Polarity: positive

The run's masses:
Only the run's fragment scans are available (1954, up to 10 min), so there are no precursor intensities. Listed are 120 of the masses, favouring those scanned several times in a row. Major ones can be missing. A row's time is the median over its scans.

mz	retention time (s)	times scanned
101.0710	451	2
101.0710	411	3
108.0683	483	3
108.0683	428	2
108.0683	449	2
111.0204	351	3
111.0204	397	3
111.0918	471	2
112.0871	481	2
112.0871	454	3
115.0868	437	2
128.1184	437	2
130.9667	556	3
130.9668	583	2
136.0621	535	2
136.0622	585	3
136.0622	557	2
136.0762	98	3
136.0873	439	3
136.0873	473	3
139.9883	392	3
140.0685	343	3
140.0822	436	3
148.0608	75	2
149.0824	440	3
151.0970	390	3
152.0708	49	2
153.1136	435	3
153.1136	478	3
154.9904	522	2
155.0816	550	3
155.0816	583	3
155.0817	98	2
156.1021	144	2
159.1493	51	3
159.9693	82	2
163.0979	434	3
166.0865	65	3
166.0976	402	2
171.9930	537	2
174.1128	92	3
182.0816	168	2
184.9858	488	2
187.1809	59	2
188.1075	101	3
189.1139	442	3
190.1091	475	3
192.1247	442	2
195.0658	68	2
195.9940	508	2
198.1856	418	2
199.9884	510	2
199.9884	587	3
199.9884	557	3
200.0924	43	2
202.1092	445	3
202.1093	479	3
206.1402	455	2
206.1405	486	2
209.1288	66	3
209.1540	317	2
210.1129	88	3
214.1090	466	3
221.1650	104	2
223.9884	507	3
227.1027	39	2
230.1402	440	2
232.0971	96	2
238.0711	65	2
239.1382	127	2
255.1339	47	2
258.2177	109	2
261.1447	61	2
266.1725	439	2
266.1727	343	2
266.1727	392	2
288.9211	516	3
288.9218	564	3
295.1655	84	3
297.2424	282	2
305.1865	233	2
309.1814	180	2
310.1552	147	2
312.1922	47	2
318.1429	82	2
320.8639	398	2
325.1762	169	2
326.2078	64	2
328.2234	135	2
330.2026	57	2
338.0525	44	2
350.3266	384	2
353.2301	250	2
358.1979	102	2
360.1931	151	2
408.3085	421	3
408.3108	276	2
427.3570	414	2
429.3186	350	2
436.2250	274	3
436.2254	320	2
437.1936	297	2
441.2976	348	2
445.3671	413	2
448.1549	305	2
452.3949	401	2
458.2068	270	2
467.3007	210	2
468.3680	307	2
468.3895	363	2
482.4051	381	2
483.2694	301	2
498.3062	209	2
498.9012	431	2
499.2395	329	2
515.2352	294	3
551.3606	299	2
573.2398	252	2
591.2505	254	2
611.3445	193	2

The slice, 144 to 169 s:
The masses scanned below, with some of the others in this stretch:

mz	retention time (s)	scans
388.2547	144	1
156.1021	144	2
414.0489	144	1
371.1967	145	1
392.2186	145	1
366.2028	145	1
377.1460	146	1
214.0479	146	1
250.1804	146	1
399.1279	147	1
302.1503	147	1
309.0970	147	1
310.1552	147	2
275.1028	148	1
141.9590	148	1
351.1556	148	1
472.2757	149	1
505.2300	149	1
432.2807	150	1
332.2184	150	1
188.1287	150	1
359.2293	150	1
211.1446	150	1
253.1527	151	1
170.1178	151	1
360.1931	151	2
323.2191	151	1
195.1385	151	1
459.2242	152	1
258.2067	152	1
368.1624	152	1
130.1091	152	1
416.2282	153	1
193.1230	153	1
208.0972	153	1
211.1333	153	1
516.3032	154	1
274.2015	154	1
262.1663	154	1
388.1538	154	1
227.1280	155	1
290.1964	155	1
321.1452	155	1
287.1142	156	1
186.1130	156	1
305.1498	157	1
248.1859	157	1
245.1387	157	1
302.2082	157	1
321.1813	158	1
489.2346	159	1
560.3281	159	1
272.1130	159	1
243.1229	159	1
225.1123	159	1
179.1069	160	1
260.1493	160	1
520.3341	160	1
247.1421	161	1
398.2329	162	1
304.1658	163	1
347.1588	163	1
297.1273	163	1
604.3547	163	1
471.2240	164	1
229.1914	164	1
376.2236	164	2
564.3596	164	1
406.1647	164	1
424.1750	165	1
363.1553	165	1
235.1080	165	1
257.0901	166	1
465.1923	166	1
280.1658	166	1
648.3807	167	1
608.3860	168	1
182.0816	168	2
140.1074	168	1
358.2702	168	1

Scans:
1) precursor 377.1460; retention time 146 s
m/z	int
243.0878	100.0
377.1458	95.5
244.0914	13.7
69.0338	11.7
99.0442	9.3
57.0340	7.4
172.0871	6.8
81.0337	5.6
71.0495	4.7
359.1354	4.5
Riboflavin, C17H20N4O6, [M+H]+, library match (level 2). SMILES Cc1cc2nc3c(O)nc(=O)nc-3n(CC(O)C(O)C(O)CO)c2cc1C. Belongs to Organoheterocyclic compounds > Pteridines and derivatives.
Fragment ions: m/z 57.0340 C3H5O+; m/z 69.0338 C4H5O+; m/z 71.0495 C4H7O+; m/z 81.0337 C5H5O+; m/z 99.0442 C5H7O2+; m/z 172.0871 C10H10N3+; m/z 243.0878 C12H11N4O2+ (C5H10O4 lost); m/z 359.1354 C17H19N4O5+ (H2O lost); m/z 377.1458 C17H21N4O6+ (precursor)

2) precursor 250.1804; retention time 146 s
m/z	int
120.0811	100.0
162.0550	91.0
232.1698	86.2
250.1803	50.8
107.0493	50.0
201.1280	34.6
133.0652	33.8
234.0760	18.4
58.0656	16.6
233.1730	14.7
Composition C15H24NO2+; not identified further. Confidence 1.00.
Fragment ions: m/z 58.0656 C3H8N+ (C12H16O2 lost); m/z 107.0493 C7H7O+ (C8H17NO lost); m/z 120.0811 C8H10N+ (C7H14O2 lost); m/z 133.0652 C9H9O+ (C6H15NO lost); m/z 201.1280 C14H17O+; m/z 232.1698 C15H22NO+ (H2O lost); m/z 250.1803 C15H24NO2+ (precursor)
Candidates for C15H23NO2 [M+H]+, with the chance of each: 7% N,O-Didesvenlafaxine, CNCC(c1ccc(O)cc1)C1(O)CCCCC1; 3% CNCC1(C)CCCCC1(O)c1cccc(O)c1; 90% other

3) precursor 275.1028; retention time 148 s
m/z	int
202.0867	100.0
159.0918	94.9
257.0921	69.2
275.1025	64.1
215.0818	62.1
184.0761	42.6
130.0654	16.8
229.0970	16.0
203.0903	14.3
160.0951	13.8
Level 4: C14H14N2O4 | [M+H]+.
Fragment ions: m/z 130.0654 C9H8N+ (C5H7NO4 lost); m/z 159.0918 C10H11N2+ (C4H4O4 lost); m/z 184.0761 C12H10NO+ (C2H5NO3 lost); m/z 202.0867 C12H12NO2+ (C2H3NO2 lost); m/z 215.0818 C12H11N2O2+ (C2H4O2 lost); m/z 229.0970 C13H13N2O2+ (CH2O2 lost); m/z 257.0921 C14H13N2O3+ (H2O lost); m/z 275.1025 C14H15N2O4+ (precursor)

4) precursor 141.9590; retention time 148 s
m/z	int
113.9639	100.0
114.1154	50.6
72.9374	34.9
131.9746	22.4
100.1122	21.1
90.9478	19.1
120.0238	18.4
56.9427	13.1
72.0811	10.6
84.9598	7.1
Reads as inorganic or metal-containing ion. Confidence 0.80.

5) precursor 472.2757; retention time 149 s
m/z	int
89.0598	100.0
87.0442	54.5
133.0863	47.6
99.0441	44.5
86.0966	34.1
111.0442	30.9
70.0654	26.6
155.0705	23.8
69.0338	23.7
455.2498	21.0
Composition C20H42NO11+; not identified further. Confidence 0.97.
Fragment ions: m/z 69.0338 C4H5O+; m/z 87.0442 C4H7O2+; m/z 89.0598 C4H9O2+; m/z 99.0441 C5H7O2+; m/z 111.0442 C6H7O2+; m/z 133.0863 C6H13O3+; m/z 155.0705 C8H11O3+; m/z 455.2498 C20H39O11+ (NH3 lost)

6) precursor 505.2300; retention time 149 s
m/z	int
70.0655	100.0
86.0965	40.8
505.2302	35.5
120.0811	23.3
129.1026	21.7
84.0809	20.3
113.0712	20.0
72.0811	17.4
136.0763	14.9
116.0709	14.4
Best ion formula, uncertain: C24H33N4O8+. Confidence 0.56.
Fragment ions: m/z 70.0655 C4H8N+; m/z 72.0811 C4H10N+; m/z 84.0809 C5H10N+; m/z 86.0965 C5H12N+; m/z 113.0712 C5H9N2O+; m/z 116.0709 C5H10NO2+; m/z 120.0811 C8H10N+; m/z 129.1026 C6H13N2O+; m/z 136.0763 C8H10NO+; m/z 505.2302 C24H33N4O8+ (precursor)

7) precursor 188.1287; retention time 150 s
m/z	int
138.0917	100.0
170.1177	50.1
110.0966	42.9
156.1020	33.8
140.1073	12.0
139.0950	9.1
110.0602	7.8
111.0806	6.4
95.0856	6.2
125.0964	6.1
C9H18NO3+; most likely C9H17NO3 as [M+H]+. No structure assigned. Confidence 0.99.
Fragment ions: m/z 95.0856 C7H11+ (C2H7NO3 lost); m/z 110.0602 C6H8NO+; m/z 110.0966 C7H12N+ (C2H6O3 lost); m/z 111.0806 C7H11O+ (C2H7NO2 lost); m/z 125.0964 C8H13O+ (CH5NO2 lost); m/z 138.0917 C8H12NO+; m/z 140.1073 C8H14NO+ (CH4O2 lost); m/z 156.1020 C8H14NO2+ (CH4O lost); m/z 170.1177 C9H16NO2+ (H2O lost)

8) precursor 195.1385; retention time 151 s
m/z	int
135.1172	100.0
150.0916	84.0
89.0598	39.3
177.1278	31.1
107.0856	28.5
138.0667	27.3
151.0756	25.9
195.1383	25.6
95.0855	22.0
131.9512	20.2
Composition C12H19O2+; not identified further. Confidence 1.00.
Fragment ions: m/z 95.0855 C7H11+ (C5H8O2 lost); m/z 107.0856 C8H11+ (C4H8O2 lost); m/z 135.1172 C10H15+ (C2H4O2 lost); m/z 151.0756 C9H11O2+ (C3H8 lost); m/z 177.1278 C12H17O+ (H2O lost); m/z 195.1383 C12H19O2+ (precursor)

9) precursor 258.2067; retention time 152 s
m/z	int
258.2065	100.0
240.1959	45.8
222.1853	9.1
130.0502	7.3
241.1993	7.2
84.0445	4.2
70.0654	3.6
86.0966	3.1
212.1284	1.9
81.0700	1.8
C14H28NO3+; most likely C14H27NO3 as [M+H]+. No structure assigned. Confidence 0.82.
Fragment ions: m/z 70.0654 C4H8N+ (C10H20O3 lost); m/z 84.0445 C4H6NO+ (C10H22O2 lost); m/z 86.0966 C5H12N+ (C9H16O3 lost); m/z 130.0502 C5H8NO3+ (C9H20 lost); m/z 222.1853 C14H24NO+ (2 H2O lost); m/z 240.1959 C14H26NO2+ (H2O lost); m/z 258.2065 C14H28NO3+ (precursor)
Candidates for C14H27NO3 [M+H]+, with the chance of each: 15% CC1NC(CCCCCCCC(=O)O)CCC1O; 85% other

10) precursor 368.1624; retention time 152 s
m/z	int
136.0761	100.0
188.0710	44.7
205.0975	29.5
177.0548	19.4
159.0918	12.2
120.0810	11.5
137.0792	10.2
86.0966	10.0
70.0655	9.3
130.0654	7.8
[M+H]+ of C20H21N3O4; a weak lead is YW dipeptide, NC(Cc1ccc(O)cc1)C(=O)NC(Cc1c[nH]c2ccccc12)C(=O)O or something close to it. Confidence 0.62. Class: Carboxylic acids and derivatives.
Fragment ions: m/z 70.0655 C4H8N+; m/z 86.0966 C5H12N+; m/z 120.0810 C8H10N+; m/z 130.0654 C9H8N+; m/z 136.0761 C8H10NO+; m/z 159.0918 C10H11N2+; m/z 177.0548 C10H9O3+ (C10H13N3O lost); m/z 188.0710 C11H10NO2+ (C9H12N2O2 lost); m/z 205.0975 C11H13N2O2+ (C9H9NO2 lost)

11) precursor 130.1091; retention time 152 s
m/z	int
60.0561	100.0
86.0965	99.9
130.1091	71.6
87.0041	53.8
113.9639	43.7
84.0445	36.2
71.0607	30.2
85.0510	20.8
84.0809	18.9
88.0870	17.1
C4H12N5+; most likely C4H11N5 as [M+H]+. No structure assigned.

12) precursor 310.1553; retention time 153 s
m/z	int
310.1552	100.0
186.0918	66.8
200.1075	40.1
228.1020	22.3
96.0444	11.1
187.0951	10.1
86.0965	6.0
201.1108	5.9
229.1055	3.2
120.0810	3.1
C18H20N3O2+; most likely C18H19N3O2 as [M+H]+. No structure assigned. Confidence 0.90. Class: Indoles and derivatives.
Fragment ions: m/z 86.0965 C5H12N+; m/z 96.0444 C5H6NO+; m/z 120.0810 C8H10N+ (C10H10N2O2 lost); m/z 186.0918 C12H12NO+ (C6H8N2O lost); m/z 200.1075 C13H14NO+ (C5H6N2O lost); m/z 228.1020 C14H14NO2+ (C4H6N2 lost); m/z 310.1552 C18H20N3O2+ (precursor)
Candidates for C18H19N3O2 [M+H]+, with the chance of each: 27% Cc1nccn1CC1CCc2c(c3cccc(O)c3n2C)C1=O; 13% Cc1nccn1CC1CCc2c(c3ccc(O)cc3n2C)C1=O; 10% Cc1nccn1CC1CCc2c(c3cc(O)ccc3n2C)C1=O; 50% other

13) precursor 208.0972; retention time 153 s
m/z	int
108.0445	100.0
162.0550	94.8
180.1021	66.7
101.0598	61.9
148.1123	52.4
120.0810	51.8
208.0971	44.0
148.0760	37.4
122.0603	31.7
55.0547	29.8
Composition C11H14NO3+; not identified further. Confidence 0.99.
Fragment ions: m/z 55.0547 C4H7+ (C7H7NO3 lost); m/z 101.0598 C5H9O2+ (C6H5NO lost); m/z 108.0445 C6H6NO+ (C5H8O2 lost); m/z 120.0810 C8H10N+ (C3H4O3 lost); m/z 122.0603 C7H8NO+ (C4H6O2 lost); m/z 148.0760 C9H10NO+ (C2H4O2 lost); m/z 162.0550 C9H8NO2+ (C2H6O lost); m/z 180.1021 C10H14NO2+ (CO lost); m/z 208.0971 C11H14NO3+ (precursor)

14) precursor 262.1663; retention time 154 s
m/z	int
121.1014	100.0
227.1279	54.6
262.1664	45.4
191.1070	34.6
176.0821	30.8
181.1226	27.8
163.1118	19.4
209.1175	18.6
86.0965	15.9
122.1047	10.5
C12H24NO5+; most likely C12H20O5 as [M+NH4]+. No structure assigned. Confidence 0.94.
Fragment ions: m/z 121.1014 C9H13+; m/z 163.1118 C11H15O+; m/z 181.1226 C11H17O2+; m/z 191.1070 C12H15O2+; m/z 209.1175 C12H17O3+ (2 H2O + NH3 lost); m/z 227.1279 C12H19O4+ (H2O + NH3 lost); m/z 262.1664 C12H24NO5+ (precursor)

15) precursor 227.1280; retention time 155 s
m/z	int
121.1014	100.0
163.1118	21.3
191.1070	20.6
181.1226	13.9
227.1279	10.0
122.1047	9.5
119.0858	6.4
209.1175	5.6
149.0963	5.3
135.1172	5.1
Composition C12H19O4+; not identified further. Confidence 1.00.
Fragment ions: m/z 119.0858 C9H11+ (C3H8O4 lost); m/z 121.1014 C9H13+ (C3H6O4 lost); m/z 135.1172 C10H15+ (C2H4O4 lost); m/z 149.0963 C10H13O+ (C2H6O3 lost); m/z 163.1118 C11H15O+ (CH2O2 + H2O lost); m/z 181.1226 C11H17O2+ (CH2O2 lost); m/z 191.1070 C12H15O2+ (2 H2O lost); m/z 209.1175 C12H17O3+ (H2O lost); m/z 227.1279 C12H19O4+ (precursor)

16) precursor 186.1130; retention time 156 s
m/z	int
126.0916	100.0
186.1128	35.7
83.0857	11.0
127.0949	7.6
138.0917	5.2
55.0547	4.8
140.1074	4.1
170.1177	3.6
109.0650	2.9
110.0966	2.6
Composition C9H16NO3+; not identified further. Confidence 0.99.
Fragment ions: m/z 55.0547 C4H7+ (C5H9NO3 lost); m/z 83.0857 C6H11+ (C3H5NO3 lost); m/z 126.0916 C7H12NO+ (C2H4O2 lost); m/z 138.0917 C8H12NO+ (CH4O2 lost); m/z 140.1074 C8H14NO+ (CH2O2 lost); m/z 186.1128 C9H16NO3+ (precursor)

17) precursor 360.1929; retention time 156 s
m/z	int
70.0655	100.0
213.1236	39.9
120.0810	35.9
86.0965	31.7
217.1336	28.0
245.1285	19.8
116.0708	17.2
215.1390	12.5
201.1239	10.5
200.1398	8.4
Likely Phe-Pro-Pro, NC(Cc1ccccc1)C(=O)N1CCCC1C(=O)N1CCCC1C(=O)O or a close isomer (C19H25N3O4, [M+H]+). Confidence 0.75. Class: Polypeptides.
Fragment ions: m/z 70.0655 C4H8N+; m/z 86.0965 C5H12N+; m/z 116.0708 C5H10NO2+; m/z 120.0810 C8H10N+; m/z 200.1398 C9H18N3O2+ (C10H8O2 lost); m/z 201.1239 C9H17N2O3+ (C10H9NO lost); m/z 213.1236 C10H17N2O3+ (C9H9NO lost); m/z 215.1390 C10H19N2O3+ (C9H7NO lost); m/z 217.1336 C13H17N2O+ (C6H9NO3 lost); m/z 245.1285 C14H17N2O2+ (C5H9NO2 lost)

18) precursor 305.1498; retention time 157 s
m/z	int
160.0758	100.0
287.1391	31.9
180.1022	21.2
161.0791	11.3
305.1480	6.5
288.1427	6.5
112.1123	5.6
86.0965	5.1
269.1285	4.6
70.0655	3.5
C16H21N2O4+; most likely C16H20N2O4 as [M+H]+. No structure assigned. Confidence 0.96. Class: Indoles and derivatives.
Fragment ions: m/z 86.0965 C5H12N+; m/z 112.1123 C7H14N+ (C9H7NO4 lost); m/z 160.0758 C10H10NO+ (C6H11NO3 lost); m/z 180.1022 C10H14NO2+ (C6H7NO2 lost); m/z 269.1285 C16H17N2O2+ (2 H2O lost); m/z 287.1391 C16H19N2O3+ (H2O lost); m/z 305.1480 C16H21N2O4+ (precursor)
Candidates for C16H20N2O4 [M+H]+, with the chance of each: 20% O=C(O)CCCCC(=O)NCCc1c[nH]c2ccc(O)cc12 (in silico); 80% other

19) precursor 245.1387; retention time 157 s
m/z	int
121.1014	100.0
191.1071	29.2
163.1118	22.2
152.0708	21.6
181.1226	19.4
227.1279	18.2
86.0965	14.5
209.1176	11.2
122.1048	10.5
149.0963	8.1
Ion C12H21O5+; neutral C12H20O5, RDBE 3; structure open.
Fragment ions: m/z 121.1014 C9H13+ (C3H8O5 lost); m/z 149.0963 C10H13O+; m/z 163.1118 C11H15O+; m/z 181.1226 C11H17O2+ (CH2O2 + H2O lost); m/z 191.1071 C12H15O2+ (3 H2O lost); m/z 209.1176 C12H17O3+ (2 H2O lost); m/z 227.1279 C12H19O4+ (H2O lost)

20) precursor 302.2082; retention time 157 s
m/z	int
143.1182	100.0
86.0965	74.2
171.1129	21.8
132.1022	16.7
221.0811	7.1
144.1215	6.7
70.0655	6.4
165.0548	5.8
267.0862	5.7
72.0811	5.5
C14H28N3O4+; most likely C14H27N3O4 as [M+H]+. No structure assigned. Confidence 0.95.
Fragment ions: m/z 70.0655 C4H8N+; m/z 72.0811 C4H10N+; m/z 86.0965 C5H12N+; m/z 132.1022 C6H14NO2+ (C8H14N2O2 lost); m/z 143.1182 C7H15N2O+ (C7H13NO3 lost); m/z 165.0548 C9H9O3+; m/z 171.1129 C8H15N2O2+ (C6H13NO2 lost)
Candidates for C14H27N3O4 [M+H]+, with the chance of each: 17% Gly-Ile-Ile, CCC(C)C(NC(=O)C(NC(=O)CN)C(C)CC)C(=O)O; 5% Gly-Leu-Ile, CCC(C)C(NC(=O)C(CC(C)C)NC(=O)CN)C(=O)O; 4% Gly-Ile-Leu, CCC(C)C(NC(=O)CN)C(=O)NC(CC(C)C)C(=O)O; 74% other

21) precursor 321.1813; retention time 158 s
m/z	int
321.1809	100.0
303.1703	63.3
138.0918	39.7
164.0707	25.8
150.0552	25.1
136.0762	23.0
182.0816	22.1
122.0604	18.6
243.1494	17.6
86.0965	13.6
Best ion formula, uncertain: C17H25N2O4+. Confidence 0.77.
Fragment ions: m/z 86.0965 C5H12N+; m/z 122.0604 C7H8NO+ (C10H17NO3 lost); m/z 136.0762 C8H10NO+ (C9H15NO3 lost); m/z 138.0918 C8H12NO+ (C9H13NO3 lost); m/z 150.0552 C8H8NO2+ (C9H17NO2 lost); m/z 164.0707 C9H10NO2+ (C8H15NO2 lost); m/z 182.0816 C9H12NO3+ (C8H13NO lost); m/z 243.1494 C15H19N2O+ (C2H6O3 lost); m/z 303.1703 C17H23N2O3+ (H2O lost); m/z 321.1809 C17H25N2O4+ (precursor)

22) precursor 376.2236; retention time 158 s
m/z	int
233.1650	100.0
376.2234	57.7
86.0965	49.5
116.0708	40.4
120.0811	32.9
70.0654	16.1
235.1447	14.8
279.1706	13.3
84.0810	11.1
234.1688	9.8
C20H30N3O4+; most likely C20H29N3O4 as [M+H]+. No structure assigned. Confidence 0.84.
Fragment ions: m/z 70.0654 C4H8N+; m/z 84.0810 C5H10N+; m/z 86.0965 C5H12N+; m/z 116.0708 C5H10NO2+; m/z 120.0811 C8H10N+; m/z 233.1650 C14H21N2O+ (C6H9NO3 lost); m/z 235.1447 C13H19N2O2+ (C7H11NO2 lost); m/z 279.1706 C15H23N2O3+ (C5H7NO lost); m/z 376.2234 C20H30N3O4+ (precursor)
Candidates for C20H29N3O4 [M+H]+, with the chance of each: 5% Phe-Ile-Pro, CCC(C)C(NC(=O)C(N)Cc1ccccc1)C(=O)N1CCCC1C(=O)O; 4% Leu-Phe-Pro, CC(C)CC(N)C(=O)NC(Cc1ccccc1)C(=O)N1CCCC1C(=O)O; 4% Phe-Leu-Pro, CC(C)CC(NC(=O)C(N)Cc1ccccc1)C(=O)N1CCCC1C(=O)O; 4% Ile-Phe-Pro, CCC(C)C(N)C(=O)NC(Cc1ccccc1)C(=O)N1CCCC1C(=O)O; 83% other

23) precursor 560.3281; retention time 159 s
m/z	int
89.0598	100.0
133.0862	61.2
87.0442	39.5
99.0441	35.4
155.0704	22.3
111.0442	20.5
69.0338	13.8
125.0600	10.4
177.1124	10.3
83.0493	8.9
C24H50NO13+; most likely C24H46O13 as [M+NH4]+. No structure assigned. Confidence 0.98.
Fragment ions: m/z 69.0338 C4H5O+; m/z 83.0493 C5H7O+; m/z 87.0442 C4H7O2+; m/z 89.0598 C4H9O2+; m/z 99.0441 C5H7O2+; m/z 111.0442 C6H7O2+; m/z 125.0600 C7H9O2+; m/z 133.0862 C6H13O3+; m/z 155.0704 C8H11O3+; m/z 177.1124 C8H17O4+

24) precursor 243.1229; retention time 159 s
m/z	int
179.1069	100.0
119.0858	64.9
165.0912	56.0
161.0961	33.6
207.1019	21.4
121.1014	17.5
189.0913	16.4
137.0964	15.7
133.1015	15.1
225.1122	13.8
Composition C12H19O5+; not identified further. Confidence 1.00.
Fragment ions: m/z 119.0858 C9H11+ (C3H8O5 lost); m/z 121.1014 C9H13+ (C3H6O5 lost); m/z 133.1015 C10H13+ (C2H6O5 lost); m/z 137.0964 C9H13O+ (C3H6O4 lost); m/z 161.0961 C11H13O+; m/z 165.0912 C10H13O2+ (C2H6O3 lost); m/z 179.1069 C11H15O2+ (CH2O2 + H2O lost); m/z 189.0913 C12H13O2+ (3 H2O lost); m/z 207.1019 C12H15O3+ (2 H2O lost); m/z 225.1122 C12H17O4+ (H2O lost)

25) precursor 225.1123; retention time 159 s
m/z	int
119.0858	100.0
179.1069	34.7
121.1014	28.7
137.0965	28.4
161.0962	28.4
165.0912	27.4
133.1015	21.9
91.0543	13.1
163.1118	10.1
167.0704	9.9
Composition C12H17O4+; not identified further. Confidence 1.00.
Fragment ions: m/z 91.0543 C7H7+ (C5H10O4 lost); m/z 119.0858 C9H11+ (C3H6O4 lost); m/z 121.1014 C9H13+ (C3H4O4 lost); m/z 133.1015 C10H13+ (C2H4O4 lost); m/z 137.0965 C9H13O+ (C3H4O3 lost); m/z 161.0962 C11H13O+ (CH2O2 + H2O lost); m/z 163.1118 C11H15O+ (CH2O3 lost); m/z 165.0912 C10H13O2+ (C2H4O2 lost); m/z 167.0704 C9H11O3+ (C3H6O lost); m/z 179.1069 C11H15O2+ (CH2O2 lost)

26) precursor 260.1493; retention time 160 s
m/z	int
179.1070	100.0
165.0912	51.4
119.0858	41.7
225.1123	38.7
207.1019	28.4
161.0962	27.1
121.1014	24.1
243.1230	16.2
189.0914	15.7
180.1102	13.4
Composition C12H22NO5+; not identified further. Confidence 1.00.
Fragment ions: m/z 119.0858 C9H11+; m/z 121.1014 C9H13+ (C3H9NO5 lost); m/z 161.0962 C11H13O+; m/z 165.0912 C10H13O2+; m/z 179.1070 C11H15O2+; m/z 189.0914 C12H13O2+; m/z 207.1019 C12H15O3+ (2 H2O + NH3 lost); m/z 225.1123 C12H17O4+ (H2O + NH3 lost); m/z 243.1230 C12H19O5+ (NH3 lost)

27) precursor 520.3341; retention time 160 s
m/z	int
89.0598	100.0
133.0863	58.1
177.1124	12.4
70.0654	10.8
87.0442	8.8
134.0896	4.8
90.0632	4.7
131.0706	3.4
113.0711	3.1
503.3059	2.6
Composition C22H50NO12+; not identified further. Confidence 0.98. Class: Organooxygen compounds.
Fragment ions: m/z 87.0442 C4H7O2+; m/z 89.0598 C4H9O2+; m/z 133.0863 C6H13O3+; m/z 177.1124 C8H17O4+

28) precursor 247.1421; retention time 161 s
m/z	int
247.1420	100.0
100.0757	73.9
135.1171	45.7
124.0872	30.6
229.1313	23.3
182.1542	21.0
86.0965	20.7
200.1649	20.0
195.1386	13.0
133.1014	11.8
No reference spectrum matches. No confident formula. Neutral losses: H2O to 229.1313. Small ions: 135.1171 C10H15+, 133.1014 C10H13+, 124.0872 C6H10N3+, 100.0757 C5H10NO+, 86.0965 C5H12N+.

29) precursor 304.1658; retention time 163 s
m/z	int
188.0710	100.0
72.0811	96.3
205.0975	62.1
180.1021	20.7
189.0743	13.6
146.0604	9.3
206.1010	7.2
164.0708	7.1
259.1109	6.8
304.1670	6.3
[M+H]+, C16H21N3O3, CC(C)C(N)C(=O)NC(Cc1c[nH]c2ccccc12)C(=O)O, Val-trp [level 2]. (Organic acids and derivatives > Carboxylic acids and derivatives).
Fragment ions: m/z 72.0811 C4H10N+ valine immonium; m/z 146.0604 C9H8NO+ (C7H14N2O2 lost); m/z 180.1021 C10H14NO2+ (C6H8N2O lost); m/z 188.0710 C11H10NO2+ (C5H12N2O lost); m/z 205.0975 C11H13N2O2+ (C5H9NO lost); m/z 304.1670 C16H22N3O3+ (precursor)

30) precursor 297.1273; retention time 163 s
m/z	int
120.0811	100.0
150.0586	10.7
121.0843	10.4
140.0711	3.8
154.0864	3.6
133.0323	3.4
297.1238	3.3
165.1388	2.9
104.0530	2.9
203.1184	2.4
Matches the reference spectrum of H-Phe-Met-OH. Formula C14H20N2O3S, ion [M+H]+, structure CSCCC(NC(=O)C(N)Cc1ccccc1)C(=O)O. Compound class: Organic acids and derivatives > Carboxylic acids and derivatives.
Fragment ions: m/z 104.0530 C4H10NS+ (C10H11NO3 lost); m/z 120.0811 C8H10N+ phenylalanine immonium; m/z 133.0323 C5H9O2S+ (C9H12N2O lost); m/z 150.0586 C5H12NO2S+ (C9H9NO lost); m/z 203.1184 C12H15N2O+ (C2H6O2S lost); m/z 297.1238 C14H21N2O3S+ (precursor)

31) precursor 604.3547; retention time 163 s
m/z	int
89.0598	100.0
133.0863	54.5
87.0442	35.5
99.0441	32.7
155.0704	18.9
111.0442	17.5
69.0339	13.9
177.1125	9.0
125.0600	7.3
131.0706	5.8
C26H54NO14+; most likely C26H50O14 as [M+NH4]+. No structure assigned. Confidence 0.96.
Fragment ions: m/z 69.0339 C4H5O+; m/z 87.0442 C4H7O2+; m/z 89.0598 C4H9O2+; m/z 99.0441 C5H7O2+; m/z 111.0442 C6H7O2+; m/z 125.0600 C7H9O2+; m/z 131.0706 C6H11O3+; m/z 133.0863 C6H13O3+; m/z 155.0704 C8H11O3+; m/z 177.1125 C8H17O4+

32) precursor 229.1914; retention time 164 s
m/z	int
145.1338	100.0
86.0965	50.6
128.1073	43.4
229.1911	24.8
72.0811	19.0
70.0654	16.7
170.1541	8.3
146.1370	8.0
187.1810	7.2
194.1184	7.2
Level 3: related to the [M+H]+ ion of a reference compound, CCC(=O)NCCCCCNC(C)=O, with +C2H4 (+28.0313 Da). (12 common, 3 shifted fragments) So [M+H]+ of C12H24N2O2. Treat the relationship as a lead only.
Fragment ions: m/z 70.0654 C4H8N+ (C8H17NO2 lost); m/z 72.0811 C4H10N+ (C8H15NO2 lost); m/z 86.0965 C5H12N+ (C7H13NO2 lost); m/z 128.1073 C7H14NO+ (C5H11NO lost); m/z 145.1338 C7H17N2O+ (C5H8O lost); m/z 170.1541 C10H20NO+ (C2H5NO lost); m/z 187.1810 C10H23N2O+ (C2H2O lost); m/z 229.1911 C12H25N2O2+ (precursor)

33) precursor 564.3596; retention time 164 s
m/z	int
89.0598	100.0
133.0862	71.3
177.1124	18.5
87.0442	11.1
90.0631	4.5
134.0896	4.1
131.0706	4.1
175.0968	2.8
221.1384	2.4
Putatively dodecaethylene glycol (C24H50O13, [M+NH4]+): OCCOCCOCCOCCOCCOCCOCCOCCOCCOCCOCCOCCO. Belongs to Organic oxygen compounds > Organooxygen compounds.
Fragment ions: m/z 87.0442 C4H7O2+; m/z 89.0598 C4H9O2+; m/z 131.0706 C6H11O3+; m/z 133.0862 C6H13O3+; m/z 175.0968 C8H15O4+; m/z 177.1124 C8H17O4+; m/z 221.1384 C10H21O5+

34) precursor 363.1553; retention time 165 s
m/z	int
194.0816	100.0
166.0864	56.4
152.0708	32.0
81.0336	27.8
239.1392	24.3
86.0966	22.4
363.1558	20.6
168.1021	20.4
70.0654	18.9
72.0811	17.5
Best ion formula, uncertain: C18H23N2O6+. Confidence 0.84.
Fragment ions: m/z 70.0654 C4H8N+; m/z 72.0811 C4H10N+; m/z 81.0336 C5H5O+; m/z 86.0966 C5H12N+; m/z 152.0708 C8H10NO2+; m/z 166.0864 C9H12NO2+ (C9H11NO4 lost); m/z 168.1021 C9H14NO2+ (C9H9NO4 lost); m/z 194.0816 C10H12NO3+ (C8H11NO3 lost); m/z 239.1392 C12H19N2O3+ (C6H4O3 lost); m/z 363.1558 C18H23N2O6+ (precursor)

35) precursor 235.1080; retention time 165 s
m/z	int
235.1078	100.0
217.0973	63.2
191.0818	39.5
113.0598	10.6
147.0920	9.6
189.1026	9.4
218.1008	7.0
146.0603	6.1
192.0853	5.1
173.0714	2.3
Composition C12H15N2O3+; not identified further. Confidence 1.00.
Fragment ions: m/z 113.0598 C6H9O2+ (C6H6N2O lost); m/z 146.0603 C9H8NO+ (C3H7NO2 lost); m/z 147.0920 C9H11N2+ (C3H4O3 lost); m/z 189.1026 C11H13N2O+ (CH2O2 lost); m/z 191.0818 C10H11N2O2+ (C2H4O lost); m/z 217.0973 C12H13N2O2+ (H2O lost); m/z 235.1078 C12H15N2O3+ (precursor)

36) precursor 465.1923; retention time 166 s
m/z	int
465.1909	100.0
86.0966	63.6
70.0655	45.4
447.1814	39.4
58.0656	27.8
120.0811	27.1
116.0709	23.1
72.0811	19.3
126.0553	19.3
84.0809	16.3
Best ion formula, uncertain: C28H25N4O3+. Confidence 0.75.
Fragment ions: m/z 58.0656 C3H8N+; m/z 70.0655 C4H8N+; m/z 72.0811 C4H10N+; m/z 84.0809 C5H10N+; m/z 86.0966 C5H12N+; m/z 116.0709 C5H10NO2+; m/z 120.0811 C8H10N+; m/z 126.0553 C6H8NO2+; m/z 447.1814 C28H23N4O2+ (H2O lost); m/z 465.1909 C28H25N4O3+ (precursor)

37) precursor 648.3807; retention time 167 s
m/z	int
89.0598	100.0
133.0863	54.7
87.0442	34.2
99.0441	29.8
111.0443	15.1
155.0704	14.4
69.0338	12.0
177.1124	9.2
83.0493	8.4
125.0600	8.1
C28H58NO15+; most likely C28H54O15 as [M+NH4]+. No structure assigned. Confidence 0.96.
Fragment ions: m/z 69.0338 C4H5O+; m/z 83.0493 C5H7O+; m/z 87.0442 C4H7O2+; m/z 89.0598 C4H9O2+; m/z 99.0441 C5H7O2+; m/z 111.0443 C6H7O2+; m/z 125.0600 C7H9O2+; m/z 133.0863 C6H13O3+; m/z 155.0704 C8H11O3+; m/z 177.1124 C8H17O4+
Candidates for C28H54O15 [M+NH4]+, with the chance of each: 14% OCCOCCOCCOCCOCCOCCOC1COC2C(OCCOCCOCCOCCOCCO)COC12 (in silico); 86% other

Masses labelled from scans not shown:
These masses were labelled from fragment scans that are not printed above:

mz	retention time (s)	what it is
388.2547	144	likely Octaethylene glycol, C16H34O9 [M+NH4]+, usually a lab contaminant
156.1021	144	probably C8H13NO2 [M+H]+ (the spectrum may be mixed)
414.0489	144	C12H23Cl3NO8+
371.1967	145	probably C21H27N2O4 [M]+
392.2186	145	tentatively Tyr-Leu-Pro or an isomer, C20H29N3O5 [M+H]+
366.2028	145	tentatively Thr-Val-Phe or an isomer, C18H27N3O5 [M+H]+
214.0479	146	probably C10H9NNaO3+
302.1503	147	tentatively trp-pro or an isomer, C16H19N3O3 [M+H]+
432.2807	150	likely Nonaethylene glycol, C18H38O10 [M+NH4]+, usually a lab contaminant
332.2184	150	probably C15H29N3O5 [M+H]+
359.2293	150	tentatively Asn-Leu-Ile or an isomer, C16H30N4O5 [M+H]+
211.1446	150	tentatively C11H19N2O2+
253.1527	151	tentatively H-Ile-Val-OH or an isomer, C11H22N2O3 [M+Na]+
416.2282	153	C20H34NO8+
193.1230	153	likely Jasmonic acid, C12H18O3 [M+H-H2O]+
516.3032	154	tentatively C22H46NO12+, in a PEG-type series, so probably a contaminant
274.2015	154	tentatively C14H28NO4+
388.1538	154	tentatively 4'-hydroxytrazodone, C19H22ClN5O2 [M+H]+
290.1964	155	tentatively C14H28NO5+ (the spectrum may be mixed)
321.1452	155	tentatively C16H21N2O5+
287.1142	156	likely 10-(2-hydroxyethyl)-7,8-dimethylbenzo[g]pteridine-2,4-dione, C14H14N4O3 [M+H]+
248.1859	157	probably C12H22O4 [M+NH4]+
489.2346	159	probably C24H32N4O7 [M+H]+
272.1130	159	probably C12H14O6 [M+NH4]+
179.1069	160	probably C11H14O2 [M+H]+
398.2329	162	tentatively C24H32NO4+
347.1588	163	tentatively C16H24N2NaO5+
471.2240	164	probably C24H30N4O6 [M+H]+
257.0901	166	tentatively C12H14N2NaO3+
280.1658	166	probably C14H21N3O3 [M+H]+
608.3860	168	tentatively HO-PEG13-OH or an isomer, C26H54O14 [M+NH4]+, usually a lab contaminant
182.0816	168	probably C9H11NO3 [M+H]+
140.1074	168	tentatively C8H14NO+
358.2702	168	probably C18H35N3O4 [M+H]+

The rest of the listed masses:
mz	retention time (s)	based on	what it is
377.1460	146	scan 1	putatively Riboflavin, C17H20N4O6 [M+H]+
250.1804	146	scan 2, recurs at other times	C15H24NO2+ (perhaps background, or a peak's tail)
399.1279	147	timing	probably [M+Na]+ of the molecule that gives 377.1460 (putatively Riboflavin)
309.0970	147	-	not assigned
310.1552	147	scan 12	probably C18H19N3O2 [M+H]+
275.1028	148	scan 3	probably C14H14N2O4 [M+H]+
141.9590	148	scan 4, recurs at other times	probably an inorganic or metal-containing ion (perhaps background, or a peak's tail)
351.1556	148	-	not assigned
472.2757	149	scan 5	C20H42NO11+, in a PEG-type series, so probably a contaminant
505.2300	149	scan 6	tentatively C24H33N4O8+
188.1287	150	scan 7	probably C9H17NO3 [M+H]+
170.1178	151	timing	probably [M+H-H2O]+ of the molecule that gives 188.1287 (C9H17NO3)
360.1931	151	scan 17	likely Phe-Pro-Pro or an isomer, C19H25N3O4 [M+H]+
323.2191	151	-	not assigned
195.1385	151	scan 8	C12H19O2+
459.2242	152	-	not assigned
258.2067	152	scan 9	probably C14H27NO3 [M+H]+
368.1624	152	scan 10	tentatively YW dipeptide or an isomer, C20H21N3O4 [M+H]+
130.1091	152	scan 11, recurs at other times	probably C4H11N5 [M+H]+ (perhaps background, or a peak's tail)
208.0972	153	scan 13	C11H14NO3+
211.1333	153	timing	probably [M+H]+ of the molecule that gives 193.1230 (likely Jasmonic acid)
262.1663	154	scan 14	probably C12H20O5 [M+NH4]+
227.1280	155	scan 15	C12H19O4+
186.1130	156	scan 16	C9H16NO3+
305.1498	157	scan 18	probably C16H20N2O4 [M+H]+
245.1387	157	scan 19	C12H21O5+
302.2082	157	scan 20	probably C14H27N3O4 [M+H]+
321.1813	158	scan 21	tentatively C17H25N2O4+
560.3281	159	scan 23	probably C24H46O13 [M+NH4]+, in a PEG-type series, so probably a contaminant
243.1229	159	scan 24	C12H19O5+
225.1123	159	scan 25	C12H17O4+
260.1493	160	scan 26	C12H22NO5+
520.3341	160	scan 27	C22H50NO12+
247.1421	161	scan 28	not assigned
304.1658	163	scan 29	putatively Val-trp, C16H21N3O3 [M+H]+
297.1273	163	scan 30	putatively H-Phe-Met-OH, C14H20N2O3S [M+H]+
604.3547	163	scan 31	probably C26H50O14 [M+NH4]+, in a PEG-type series, so probably a contaminant
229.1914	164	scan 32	probably C12H24N2O2 [M+H]+
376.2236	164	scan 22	probably C20H29N3O4 [M+H]+
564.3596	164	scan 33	putatively dodecaethylene glycol, C24H50O13 [M+NH4]+, usually a lab contaminant
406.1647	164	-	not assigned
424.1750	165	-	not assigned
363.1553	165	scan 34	tentatively C18H23N2O6+
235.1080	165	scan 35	C12H15N2O3+
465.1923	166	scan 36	tentatively C28H25N4O3+
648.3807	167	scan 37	probably C28H54O15 [M+NH4]+, in a PEG-type series, so probably a contaminant

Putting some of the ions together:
- At 146 s, 2 masses probably come from one molecule, putatively Riboflavin (C17H20N4O6): 377.1460 [M+H]+ and 399.1279 [M+Na]+.
- At 150 s, 2 masses probably come from one molecule, C9H17NO3: 188.1287 [M+H]+ and 170.1178 [M+H-H2O]+.
- At 153 s, 2 masses probably come from one molecule, likely Jasmonic acid (C12H18O3): 193.1230 [M+H-H2O]+ and 211.1333 [M+H]+.